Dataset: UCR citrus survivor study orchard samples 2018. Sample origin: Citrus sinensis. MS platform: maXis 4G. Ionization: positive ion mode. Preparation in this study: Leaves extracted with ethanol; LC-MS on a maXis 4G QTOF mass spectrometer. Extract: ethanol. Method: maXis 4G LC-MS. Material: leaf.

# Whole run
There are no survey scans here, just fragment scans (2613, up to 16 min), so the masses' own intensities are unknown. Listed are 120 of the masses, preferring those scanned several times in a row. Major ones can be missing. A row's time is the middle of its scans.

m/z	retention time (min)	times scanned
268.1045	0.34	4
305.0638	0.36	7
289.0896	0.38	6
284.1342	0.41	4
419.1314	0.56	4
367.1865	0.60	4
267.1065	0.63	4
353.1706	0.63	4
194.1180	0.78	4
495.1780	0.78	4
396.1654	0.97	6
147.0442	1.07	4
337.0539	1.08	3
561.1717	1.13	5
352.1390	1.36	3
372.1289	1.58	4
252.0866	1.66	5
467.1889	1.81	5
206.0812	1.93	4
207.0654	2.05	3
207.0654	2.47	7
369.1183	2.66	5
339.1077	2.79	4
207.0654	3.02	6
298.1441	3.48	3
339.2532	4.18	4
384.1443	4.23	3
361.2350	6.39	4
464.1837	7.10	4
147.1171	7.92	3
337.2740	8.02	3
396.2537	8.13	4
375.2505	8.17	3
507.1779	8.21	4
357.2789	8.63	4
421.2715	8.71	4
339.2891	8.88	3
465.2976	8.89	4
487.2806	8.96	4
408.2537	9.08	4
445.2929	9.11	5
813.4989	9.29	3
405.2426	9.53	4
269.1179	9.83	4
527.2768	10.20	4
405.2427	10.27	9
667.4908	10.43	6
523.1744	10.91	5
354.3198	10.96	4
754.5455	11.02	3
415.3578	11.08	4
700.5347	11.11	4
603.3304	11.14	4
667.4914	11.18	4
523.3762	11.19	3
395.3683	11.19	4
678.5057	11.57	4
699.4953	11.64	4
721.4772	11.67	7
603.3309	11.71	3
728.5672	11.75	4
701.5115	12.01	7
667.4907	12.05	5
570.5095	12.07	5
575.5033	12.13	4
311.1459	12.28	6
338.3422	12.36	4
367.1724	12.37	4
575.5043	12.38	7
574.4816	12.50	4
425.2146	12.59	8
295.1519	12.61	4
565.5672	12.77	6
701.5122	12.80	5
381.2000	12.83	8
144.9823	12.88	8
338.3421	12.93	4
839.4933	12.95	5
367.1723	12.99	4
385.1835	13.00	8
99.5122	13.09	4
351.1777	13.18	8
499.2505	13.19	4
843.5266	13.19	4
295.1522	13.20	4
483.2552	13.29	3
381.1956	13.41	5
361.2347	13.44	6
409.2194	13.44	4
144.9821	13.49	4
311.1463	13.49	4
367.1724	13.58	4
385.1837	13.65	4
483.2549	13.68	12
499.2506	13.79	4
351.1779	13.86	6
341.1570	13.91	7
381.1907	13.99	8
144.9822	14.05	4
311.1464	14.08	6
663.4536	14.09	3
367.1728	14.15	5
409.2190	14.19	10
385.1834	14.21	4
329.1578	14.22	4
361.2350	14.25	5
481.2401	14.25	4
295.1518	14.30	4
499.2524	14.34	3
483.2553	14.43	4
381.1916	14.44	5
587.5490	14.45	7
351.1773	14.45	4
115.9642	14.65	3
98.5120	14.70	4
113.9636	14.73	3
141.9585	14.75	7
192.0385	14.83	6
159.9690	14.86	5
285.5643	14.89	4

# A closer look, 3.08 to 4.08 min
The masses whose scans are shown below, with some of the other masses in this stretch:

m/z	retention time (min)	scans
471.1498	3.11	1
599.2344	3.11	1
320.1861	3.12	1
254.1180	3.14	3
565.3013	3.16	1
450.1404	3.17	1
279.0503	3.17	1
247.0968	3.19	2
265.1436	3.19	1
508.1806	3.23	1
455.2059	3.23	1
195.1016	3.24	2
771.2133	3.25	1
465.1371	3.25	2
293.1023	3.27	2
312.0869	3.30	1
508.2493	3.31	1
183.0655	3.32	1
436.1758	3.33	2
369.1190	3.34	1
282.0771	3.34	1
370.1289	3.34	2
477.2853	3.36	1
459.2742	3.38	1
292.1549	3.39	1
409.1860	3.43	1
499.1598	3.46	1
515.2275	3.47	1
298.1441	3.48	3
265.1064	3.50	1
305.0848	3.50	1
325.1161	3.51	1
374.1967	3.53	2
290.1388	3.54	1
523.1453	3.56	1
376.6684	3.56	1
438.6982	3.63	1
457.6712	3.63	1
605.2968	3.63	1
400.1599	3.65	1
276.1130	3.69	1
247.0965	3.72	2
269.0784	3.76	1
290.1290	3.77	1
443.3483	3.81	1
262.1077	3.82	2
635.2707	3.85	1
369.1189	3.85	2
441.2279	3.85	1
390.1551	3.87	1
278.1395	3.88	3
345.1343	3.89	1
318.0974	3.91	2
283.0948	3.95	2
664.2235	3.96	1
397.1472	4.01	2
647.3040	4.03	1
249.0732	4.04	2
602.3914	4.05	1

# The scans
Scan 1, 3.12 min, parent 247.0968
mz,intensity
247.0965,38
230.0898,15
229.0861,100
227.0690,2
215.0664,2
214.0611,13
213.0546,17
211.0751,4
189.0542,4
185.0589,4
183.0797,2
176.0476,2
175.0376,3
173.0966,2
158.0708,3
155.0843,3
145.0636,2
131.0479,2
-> Ion formula C14H15O4+; adduct and structure open. Class: Coumarins and derivatives.
Peak assignments:
- m/z 247.0965 precursor
- m/z 229.0861 C14H13O3+ (loss of H2O)
- m/z 214.0611 C13H10O3+•
- m/z 213.0546 C13H9O3+
- m/z 189.0542 C11H9O3+ (loss of C3H6O)

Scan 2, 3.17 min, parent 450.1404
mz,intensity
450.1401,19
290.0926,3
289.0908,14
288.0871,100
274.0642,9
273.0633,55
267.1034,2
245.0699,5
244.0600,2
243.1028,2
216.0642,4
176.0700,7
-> C21H24NO10+; most likely C21H23NO10 as [M+H]+. No structure assigned.
Peak assignments:
- m/z 450.1401 precursor
- m/z 288.0871 C15H14NO5+
- m/z 273.0633 C14H11NO5+•
- m/z 176.0700 C10H10NO2+

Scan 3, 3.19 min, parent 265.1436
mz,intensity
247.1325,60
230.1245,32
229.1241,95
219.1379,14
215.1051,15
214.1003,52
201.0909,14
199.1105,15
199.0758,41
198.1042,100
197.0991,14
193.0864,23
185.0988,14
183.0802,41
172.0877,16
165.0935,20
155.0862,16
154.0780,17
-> C15H21O4+; most likely C15H20O4 as [M+H]+. No structure assigned.
Peak assignments:
- m/z 247.1325 C15H19O3+ (loss of H2O)
- m/z 219.1379 C14H19O2+ (loss of CH2O2)
- m/z 201.0909 C13H13O2+
- m/z 199.0758 C13H11O2+
- m/z 198.1042 C14H14O+•
- m/z 193.0864 C11H13O3+ (loss of C4H8O)
- m/z 183.0802 C13H11O+
- m/z 172.0877 C12H12O+•
- m/z 155.0862 C12H11+
- m/z 154.0780 C12H10+•

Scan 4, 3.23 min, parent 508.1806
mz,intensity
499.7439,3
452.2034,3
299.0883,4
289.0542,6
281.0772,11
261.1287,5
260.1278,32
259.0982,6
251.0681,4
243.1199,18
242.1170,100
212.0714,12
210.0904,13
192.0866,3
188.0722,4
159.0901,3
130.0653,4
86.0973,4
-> C24H30NO11+; most likely C24H29NO11 as [M+H]+. No structure assigned. Class: Quinolines and derivatives.
Peak assignments:
- m/z 289.0542 C11H13O9+
- m/z 260.1278 C15H18NO3+
- m/z 242.1170 C15H16NO2+
- m/z 212.0714 C13H10NO2+
- m/z 210.0904 C14H12NO+
- m/z 130.0653 C9H8N+
- m/z 86.0973 C5H12N+

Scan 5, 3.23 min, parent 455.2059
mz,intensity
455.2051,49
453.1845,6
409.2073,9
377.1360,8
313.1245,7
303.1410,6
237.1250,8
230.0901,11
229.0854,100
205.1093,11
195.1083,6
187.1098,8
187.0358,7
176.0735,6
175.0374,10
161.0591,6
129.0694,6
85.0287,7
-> Small ions: 129.0694 C10H9+, 85.0287 C4H5O2+. No confident formula. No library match.

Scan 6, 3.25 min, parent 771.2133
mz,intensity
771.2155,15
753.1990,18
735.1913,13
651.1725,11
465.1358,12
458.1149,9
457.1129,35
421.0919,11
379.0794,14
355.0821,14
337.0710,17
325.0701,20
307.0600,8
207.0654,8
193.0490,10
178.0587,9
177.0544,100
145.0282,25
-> Ion formula C37H39O18+; adduct and structure open.
Peak assignments:
- m/z 771.2155 precursor
- m/z 753.1990 C37H37O17+ (loss of H2O)
- m/z 735.1913 C37H35O16+ (loss of 2 H2O)
- m/z 651.1725 C33H31O14+
- m/z 465.1358 C29H21O6+
- m/z 457.1129 C23H21O10+
- m/z 421.0919 C23H17O8+
- m/z 379.0794 C21H15O7+
- m/z 355.0821 C19H15O7+
- m/z 337.0710 C19H13O6+
- m/z 325.0701 C18H13O6+
- m/z 307.0600 C18H11O5+
- m/z 207.0654 C11H11O4+
- m/z 193.0490 C10H9O4+
- m/z 177.0544 C10H9O3+
- m/z 145.0282 C9H5O2+

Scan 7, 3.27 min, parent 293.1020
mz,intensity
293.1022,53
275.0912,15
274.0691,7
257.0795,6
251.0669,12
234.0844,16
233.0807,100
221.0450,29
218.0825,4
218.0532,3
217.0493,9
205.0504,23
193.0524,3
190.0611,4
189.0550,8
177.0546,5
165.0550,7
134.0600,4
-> C15H17O6+; most likely C15H16O6 as [M+H]+. No structure assigned. Class: Coumarins and derivatives.
Peak assignments:
- m/z 293.1022 precursor
- m/z 275.0912 C15H15O5+ (loss of H2O)
- m/z 257.0795 C15H13O4+ (loss of 2 H2O)
- m/z 233.0807 C13H13O4+ (loss of C2H4O2)
- m/z 221.0450 C11H9O5+ (loss of C4H8O)
- m/z 217.0493 C12H9O4+ (loss of C3H8O2)
- m/z 205.0504 C11H9O4+ (loss of C4H8O2)
- m/z 189.0550 C11H9O3+
- m/z 177.0546 C10H9O3+
- m/z 165.0550 C9H9O3+
Ranked candidates for C15H16O6 [M+H]+:
- 32% Grandmarin, COc1cc2c(c3oc(=O)ccc13)C(O)C(O)C(C)(C)O2
- 68% none of these

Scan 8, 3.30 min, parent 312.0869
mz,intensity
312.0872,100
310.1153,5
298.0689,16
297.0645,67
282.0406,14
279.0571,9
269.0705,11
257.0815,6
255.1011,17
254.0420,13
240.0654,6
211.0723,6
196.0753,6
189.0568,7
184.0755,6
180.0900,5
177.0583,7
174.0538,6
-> C17H14NO5+; most likely C17H13NO5 as [M+H]+. No structure assigned.
Peak assignments:
- m/z 312.0872 precursor
- m/z 297.0645 C16H11NO5+•
- m/z 282.0406 C15H8NO5+ (loss of C2H6)
- m/z 257.0815 C15H13O4+ (loss of C2HNO)
- m/z 240.0654 C14H10NO3+ (loss of C3H4O2)
- m/z 196.0753 C13H10NO+
- m/z 184.0755 C12H10NO+
Ranked candidates for C17H13NO5 [M+H]+:
- 12% Furoparadine, COc1c(O)ccc2c(=O)c3c(O)cc4occc4c3n(C)c12
- 88% none of these

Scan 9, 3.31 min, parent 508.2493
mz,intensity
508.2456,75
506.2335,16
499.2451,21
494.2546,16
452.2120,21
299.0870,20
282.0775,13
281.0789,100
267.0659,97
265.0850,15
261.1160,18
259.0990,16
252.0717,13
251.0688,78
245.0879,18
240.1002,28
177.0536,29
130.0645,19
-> Small ions: 130.0645 C9H8N+. Commonly read as 130.0645 (indole methylene), though other structures fit. No confident formula. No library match.

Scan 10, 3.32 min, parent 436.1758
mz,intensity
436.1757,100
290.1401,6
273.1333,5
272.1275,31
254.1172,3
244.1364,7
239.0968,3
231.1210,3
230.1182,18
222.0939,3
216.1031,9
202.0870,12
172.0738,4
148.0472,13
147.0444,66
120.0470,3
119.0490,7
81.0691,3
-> C25H26NO6+; most likely C25H25NO6 as [M+H]+. No structure assigned.
Peak assignments:
- m/z 436.1757 precursor
- m/z 290.1401 C16H20NO4+
- m/z 272.1275 C16H18NO3+
- m/z 254.1172 C16H16NO2+
- m/z 230.1182 C14H16NO2+
- m/z 202.0870 C12H12NO2+
- m/z 147.0444 C9H7O2+
- m/z 119.0490 C8H7O+
- m/z 81.0691 C6H9+

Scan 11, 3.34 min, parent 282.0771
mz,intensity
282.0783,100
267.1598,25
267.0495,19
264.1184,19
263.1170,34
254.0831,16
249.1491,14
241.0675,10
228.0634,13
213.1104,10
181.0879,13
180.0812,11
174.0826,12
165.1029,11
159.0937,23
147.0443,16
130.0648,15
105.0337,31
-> Mass differences fit CO to 254.0831. Small ions: 130.0648 C9H8N+. Commonly read as 130.0648 (indole methylene), though other structures fit. No confident formula. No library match.

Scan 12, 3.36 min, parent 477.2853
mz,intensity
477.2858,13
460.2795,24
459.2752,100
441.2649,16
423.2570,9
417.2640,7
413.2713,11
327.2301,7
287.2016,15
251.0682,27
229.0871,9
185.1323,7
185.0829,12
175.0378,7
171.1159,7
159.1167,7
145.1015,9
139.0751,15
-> Best ion formula, uncertain: C27H41O7+.
Peak assignments:
- m/z 477.2858 precursor
- m/z 459.2752 C27H39O6+ (loss of H2O)
- m/z 441.2649 C27H37O5+ (loss of 2 H2O)
- m/z 417.2640 C25H37O5+ (loss of C2H4O2)
- m/z 327.2301 C22H31O2+
- m/z 287.2016 C19H27O2+
- m/z 229.0871 C14H13O3+
- m/z 185.1323 C14H17+
- m/z 171.1159 C13H15+
- m/z 159.1167 C12H15+
- m/z 145.1015 C11H13+
- m/z 139.0751 C8H11O2+

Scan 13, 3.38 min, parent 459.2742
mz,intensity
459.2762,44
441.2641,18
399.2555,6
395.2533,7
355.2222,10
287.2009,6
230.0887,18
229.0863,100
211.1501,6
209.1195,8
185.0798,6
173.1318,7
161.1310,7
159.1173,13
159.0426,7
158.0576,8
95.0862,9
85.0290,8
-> Ion formula C27H39O6+; adduct and structure open.
Peak assignments:
- m/z 459.2762 precursor
- m/z 441.2641 C27H37O5+ (loss of H2O)
- m/z 287.2009 C19H27O2+
- m/z 229.0863 C14H13O3+
- m/z 185.0798 C9H13O4+
- m/z 173.1318 C13H17+
- m/z 159.1173 C12H15+
- m/z 95.0862 C7H11+
- m/z 85.0290 C4H5O2+

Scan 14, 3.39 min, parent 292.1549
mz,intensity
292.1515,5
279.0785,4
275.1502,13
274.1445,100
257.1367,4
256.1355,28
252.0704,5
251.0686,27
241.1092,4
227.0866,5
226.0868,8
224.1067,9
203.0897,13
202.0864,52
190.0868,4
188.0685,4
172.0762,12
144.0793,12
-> C16H22NO4+; most likely C16H21NO4 as [M+H]+. No structure assigned. Class: Quinolines and derivatives.
Peak assignments:
- m/z 292.1515 precursor
- m/z 274.1445 C16H20NO3+ (loss of H2O)
- m/z 226.0868 C14H12NO2+
- m/z 224.1067 C15H14NO+
- m/z 202.0864 C12H12NO2+ (loss of C4H10O2)
- m/z 172.0762 C11H10NO+
Ranked candidates for C16H21NO4 [M+H]+:
- 48% Edulinine, COc1c(CC(O)C(C)(C)O)c(=O)n(C)c2ccccc12
- 52% none of these

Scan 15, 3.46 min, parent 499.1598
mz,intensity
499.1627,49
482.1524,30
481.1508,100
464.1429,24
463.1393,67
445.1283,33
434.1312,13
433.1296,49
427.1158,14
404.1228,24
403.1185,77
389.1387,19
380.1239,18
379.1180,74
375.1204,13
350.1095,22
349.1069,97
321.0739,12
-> C26H27O10+; most likely C26H26O10 as [M+H]+. No structure assigned.
Peak assignments:
- m/z 499.1627 precursor
- m/z 481.1508 C26H25O9+ (loss of H2O)
- m/z 463.1393 C26H23O8+ (loss of 2 H2O)
- m/z 445.1283 C26H21O7+ (loss of 3 H2O)
- m/z 433.1296 C25H21O7+
- m/z 427.1158 C26H19O6+
- m/z 403.1185 C24H19O6+
- m/z 389.1387 C24H21O5+
- m/z 379.1180 C22H19O6+
- m/z 375.1204 C23H19O5+
- m/z 349.1069 C21H17O5+
- m/z 321.0739 C19H13O5+

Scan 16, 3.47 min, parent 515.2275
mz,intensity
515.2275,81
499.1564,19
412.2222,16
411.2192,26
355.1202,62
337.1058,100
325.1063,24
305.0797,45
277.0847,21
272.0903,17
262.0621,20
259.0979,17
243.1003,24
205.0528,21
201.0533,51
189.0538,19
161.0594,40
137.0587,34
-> Best ion formula, uncertain: C28H35O9+. This scan alone may not settle the call.

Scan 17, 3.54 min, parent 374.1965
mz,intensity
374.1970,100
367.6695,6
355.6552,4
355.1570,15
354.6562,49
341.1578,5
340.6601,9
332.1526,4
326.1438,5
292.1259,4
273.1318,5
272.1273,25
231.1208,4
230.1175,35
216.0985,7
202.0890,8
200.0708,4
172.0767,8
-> Ion formula C21H28NO5+; adduct and structure open. This scan alone may not settle the call.

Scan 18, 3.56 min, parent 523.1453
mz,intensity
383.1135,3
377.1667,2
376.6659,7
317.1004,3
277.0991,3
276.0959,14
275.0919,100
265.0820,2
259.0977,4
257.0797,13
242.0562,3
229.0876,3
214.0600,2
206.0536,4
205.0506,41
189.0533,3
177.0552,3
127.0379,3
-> C24H27O13+; most likely C24H26O13 as [M+H]+. No structure assigned.
Peak assignments:
- m/z 275.0919 C15H15O5+
- m/z 259.0977 C15H15O4+
- m/z 257.0797 C15H13O4+
- m/z 205.0506 C11H9O4+

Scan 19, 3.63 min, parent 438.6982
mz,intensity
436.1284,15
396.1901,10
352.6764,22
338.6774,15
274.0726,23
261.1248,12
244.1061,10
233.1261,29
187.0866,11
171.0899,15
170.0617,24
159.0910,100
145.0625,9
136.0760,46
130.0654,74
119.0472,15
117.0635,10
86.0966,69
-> Small ions: 159.0910 C10H11N2+, 136.0760 C8H10NO+, 130.0654 C9H8N+, 86.0966 C5H12N+. Commonly read as 159.0910 (tryptophan immonium), 136.0760 (tyrosine immonium), 130.0654 (indole methylene), though other structures fit. No confident formula. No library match.

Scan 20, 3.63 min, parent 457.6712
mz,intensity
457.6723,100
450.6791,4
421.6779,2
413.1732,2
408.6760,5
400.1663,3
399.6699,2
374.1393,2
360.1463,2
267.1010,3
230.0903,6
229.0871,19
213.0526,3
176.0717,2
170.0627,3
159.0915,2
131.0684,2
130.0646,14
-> Small ions: 159.0915 C10H11N2+, 130.0646 C9H8N+. Commonly read as 130.0646 (indole methylene), though other structures fit. No confident formula. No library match.

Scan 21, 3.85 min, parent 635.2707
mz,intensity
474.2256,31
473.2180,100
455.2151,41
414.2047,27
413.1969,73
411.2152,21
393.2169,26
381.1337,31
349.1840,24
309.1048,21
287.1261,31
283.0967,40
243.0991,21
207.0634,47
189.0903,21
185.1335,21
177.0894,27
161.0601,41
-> Best ion formula, uncertain: C32H43O13+. This scan alone may not settle the call.
Peak assignments:
- m/z 474.2256 C26H34O8+•
- m/z 473.2180 C26H33O8+
- m/z 414.2047 C24H30O6+•
- m/z 413.1969 C24H29O6+
- m/z 411.2152 C25H31O5+
- m/z 381.1337 C22H21O6+
- m/z 349.1840 C16H29O8+
- m/z 287.1261 C17H19O4+
- m/z 283.0967 C17H15O4+
- m/z 189.0903 C12H13O2+
- m/z 185.1335 C14H17+
- m/z 161.0601 C10H9O2+

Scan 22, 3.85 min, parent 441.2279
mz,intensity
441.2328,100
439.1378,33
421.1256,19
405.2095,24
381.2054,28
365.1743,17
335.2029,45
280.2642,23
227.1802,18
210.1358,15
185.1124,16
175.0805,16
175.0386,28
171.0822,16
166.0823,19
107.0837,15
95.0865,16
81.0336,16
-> Mass differences fit C2H4O2 to 381.2054. Small ions: 81.0336 C5H5O+. No confident formula. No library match.

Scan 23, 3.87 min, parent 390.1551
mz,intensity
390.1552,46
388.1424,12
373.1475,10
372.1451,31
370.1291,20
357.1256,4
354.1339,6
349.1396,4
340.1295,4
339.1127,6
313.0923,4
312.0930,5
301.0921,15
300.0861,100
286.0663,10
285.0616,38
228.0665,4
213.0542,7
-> C20H24NO7+; most likely C20H23NO7 as [M+H]+. No structure assigned.
Peak assignments:
- m/z 390.1552 precursor
- m/z 372.1451 C20H22NO6+ (loss of H2O)
- m/z 354.1339 C20H20NO5+ (loss of 2 H2O)
- m/z 300.0861 C16H14NO5+ (loss of C4H10O2)
- m/z 285.0616 C15H11NO5+•
- m/z 228.0665 C13H10NO3+
- m/z 213.0542 C13H9O3+

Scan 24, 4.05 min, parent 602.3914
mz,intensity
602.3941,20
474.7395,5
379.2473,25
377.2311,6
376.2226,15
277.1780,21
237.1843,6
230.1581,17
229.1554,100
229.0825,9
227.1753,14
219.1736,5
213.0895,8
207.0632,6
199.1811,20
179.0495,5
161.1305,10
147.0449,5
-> Best ion formula, uncertain: C32H52N5O6+.
Peak assignments:
- m/z 602.3941 precursor
- m/z 377.2311 C22H33O5+
- m/z 376.2226 C20H30N3O4+
- m/z 277.1780 C15H23N3O2+•
- m/z 237.1843 C15H25O2+
- m/z 229.1554 C11H21N2O3+
- m/z 229.0825 C9H13N2O5+
- m/z 227.1753 C12H23N2O2+
- m/z 219.1736 C15H23O+
- m/z 199.1811 C11H23N2O+
- m/z 179.0495 C13H7O+
- m/z 147.0449 C9H7O2+
Ranked candidates for C32H51N5O6 [M+H]+:
- 9% CC(C)CC(N)C(=O)NC(CC(C)C)C(=O)N1CCCC1C(=O)NC(Cc1ccccc1)C(=O)NC(CC(C)C)C(=O)O
- 4% CCC(C)C(N)C(=O)NC(CC(C)C)C(=O)NC(Cc1ccccc1)C(=O)N1CCCC1C(=O)NC(CC(C)C)C(=O)O
- 87% none of these

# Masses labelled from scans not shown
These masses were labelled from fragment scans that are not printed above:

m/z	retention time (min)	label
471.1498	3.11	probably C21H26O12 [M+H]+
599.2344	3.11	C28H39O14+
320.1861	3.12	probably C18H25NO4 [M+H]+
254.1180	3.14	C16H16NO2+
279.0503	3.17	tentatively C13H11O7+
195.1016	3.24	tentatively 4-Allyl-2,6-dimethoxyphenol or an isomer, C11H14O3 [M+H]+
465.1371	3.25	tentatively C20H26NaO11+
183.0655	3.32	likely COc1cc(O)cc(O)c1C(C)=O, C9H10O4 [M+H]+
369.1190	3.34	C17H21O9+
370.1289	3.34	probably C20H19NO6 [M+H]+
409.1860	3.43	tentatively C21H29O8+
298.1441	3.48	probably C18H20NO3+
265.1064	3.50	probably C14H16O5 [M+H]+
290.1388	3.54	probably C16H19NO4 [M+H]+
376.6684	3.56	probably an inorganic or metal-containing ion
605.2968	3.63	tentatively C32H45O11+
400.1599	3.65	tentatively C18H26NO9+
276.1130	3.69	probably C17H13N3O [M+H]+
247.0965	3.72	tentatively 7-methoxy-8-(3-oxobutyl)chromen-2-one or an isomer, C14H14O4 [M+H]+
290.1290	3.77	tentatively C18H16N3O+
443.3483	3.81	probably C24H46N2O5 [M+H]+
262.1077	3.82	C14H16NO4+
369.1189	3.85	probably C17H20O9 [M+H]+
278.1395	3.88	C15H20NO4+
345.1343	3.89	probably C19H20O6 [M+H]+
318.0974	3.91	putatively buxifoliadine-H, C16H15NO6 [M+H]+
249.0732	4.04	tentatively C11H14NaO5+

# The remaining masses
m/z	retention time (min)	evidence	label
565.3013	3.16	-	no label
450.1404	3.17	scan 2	probably C21H23NO10 [M+H]+
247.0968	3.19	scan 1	C14H15O4+
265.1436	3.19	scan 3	probably C15H20O4 [M+H]+
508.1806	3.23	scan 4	probably C24H29NO11 [M+H]+
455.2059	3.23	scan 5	no label
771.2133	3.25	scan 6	C37H39O18+
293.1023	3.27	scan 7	probably C15H16O6 [M+H]+
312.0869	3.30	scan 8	probably C17H13NO5 [M+H]+
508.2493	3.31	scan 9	no label
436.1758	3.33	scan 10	probably C25H25NO6 [M+H]+
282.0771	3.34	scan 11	no label
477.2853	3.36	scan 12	tentatively C27H41O7+
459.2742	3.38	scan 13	C27H39O6+
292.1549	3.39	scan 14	probably C16H21NO4 [M+H]+
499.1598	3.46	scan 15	probably C26H26O10 [M+H]+
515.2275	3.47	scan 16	tentatively C28H35O9+
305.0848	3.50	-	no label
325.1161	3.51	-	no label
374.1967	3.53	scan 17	probably C21H28NO5+
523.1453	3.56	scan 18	probably C24H26O13 [M+H]+
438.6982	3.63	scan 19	no label
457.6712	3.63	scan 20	no label
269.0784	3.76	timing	probably [M+Na]+ of the molecule that gives 247.0965 (tentatively 7-methoxy-8-(3-oxobutyl)chromen-2-one or an isomer)
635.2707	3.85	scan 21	tentatively C32H43O13+
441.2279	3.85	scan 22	no label
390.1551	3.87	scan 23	probably C20H23NO7 [M+H]+
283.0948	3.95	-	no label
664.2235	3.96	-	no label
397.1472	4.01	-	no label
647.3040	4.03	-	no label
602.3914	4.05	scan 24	tentatively C32H52N5O6+

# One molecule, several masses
- At 3.72 min, 2 masses probably come from one molecule, tentatively 7-methoxy-8-(3-oxobutyl)chromen-2-one or an isomer (C14H14O4): 247.0965 [M+H]+ and 269.0784 [M+Na]+.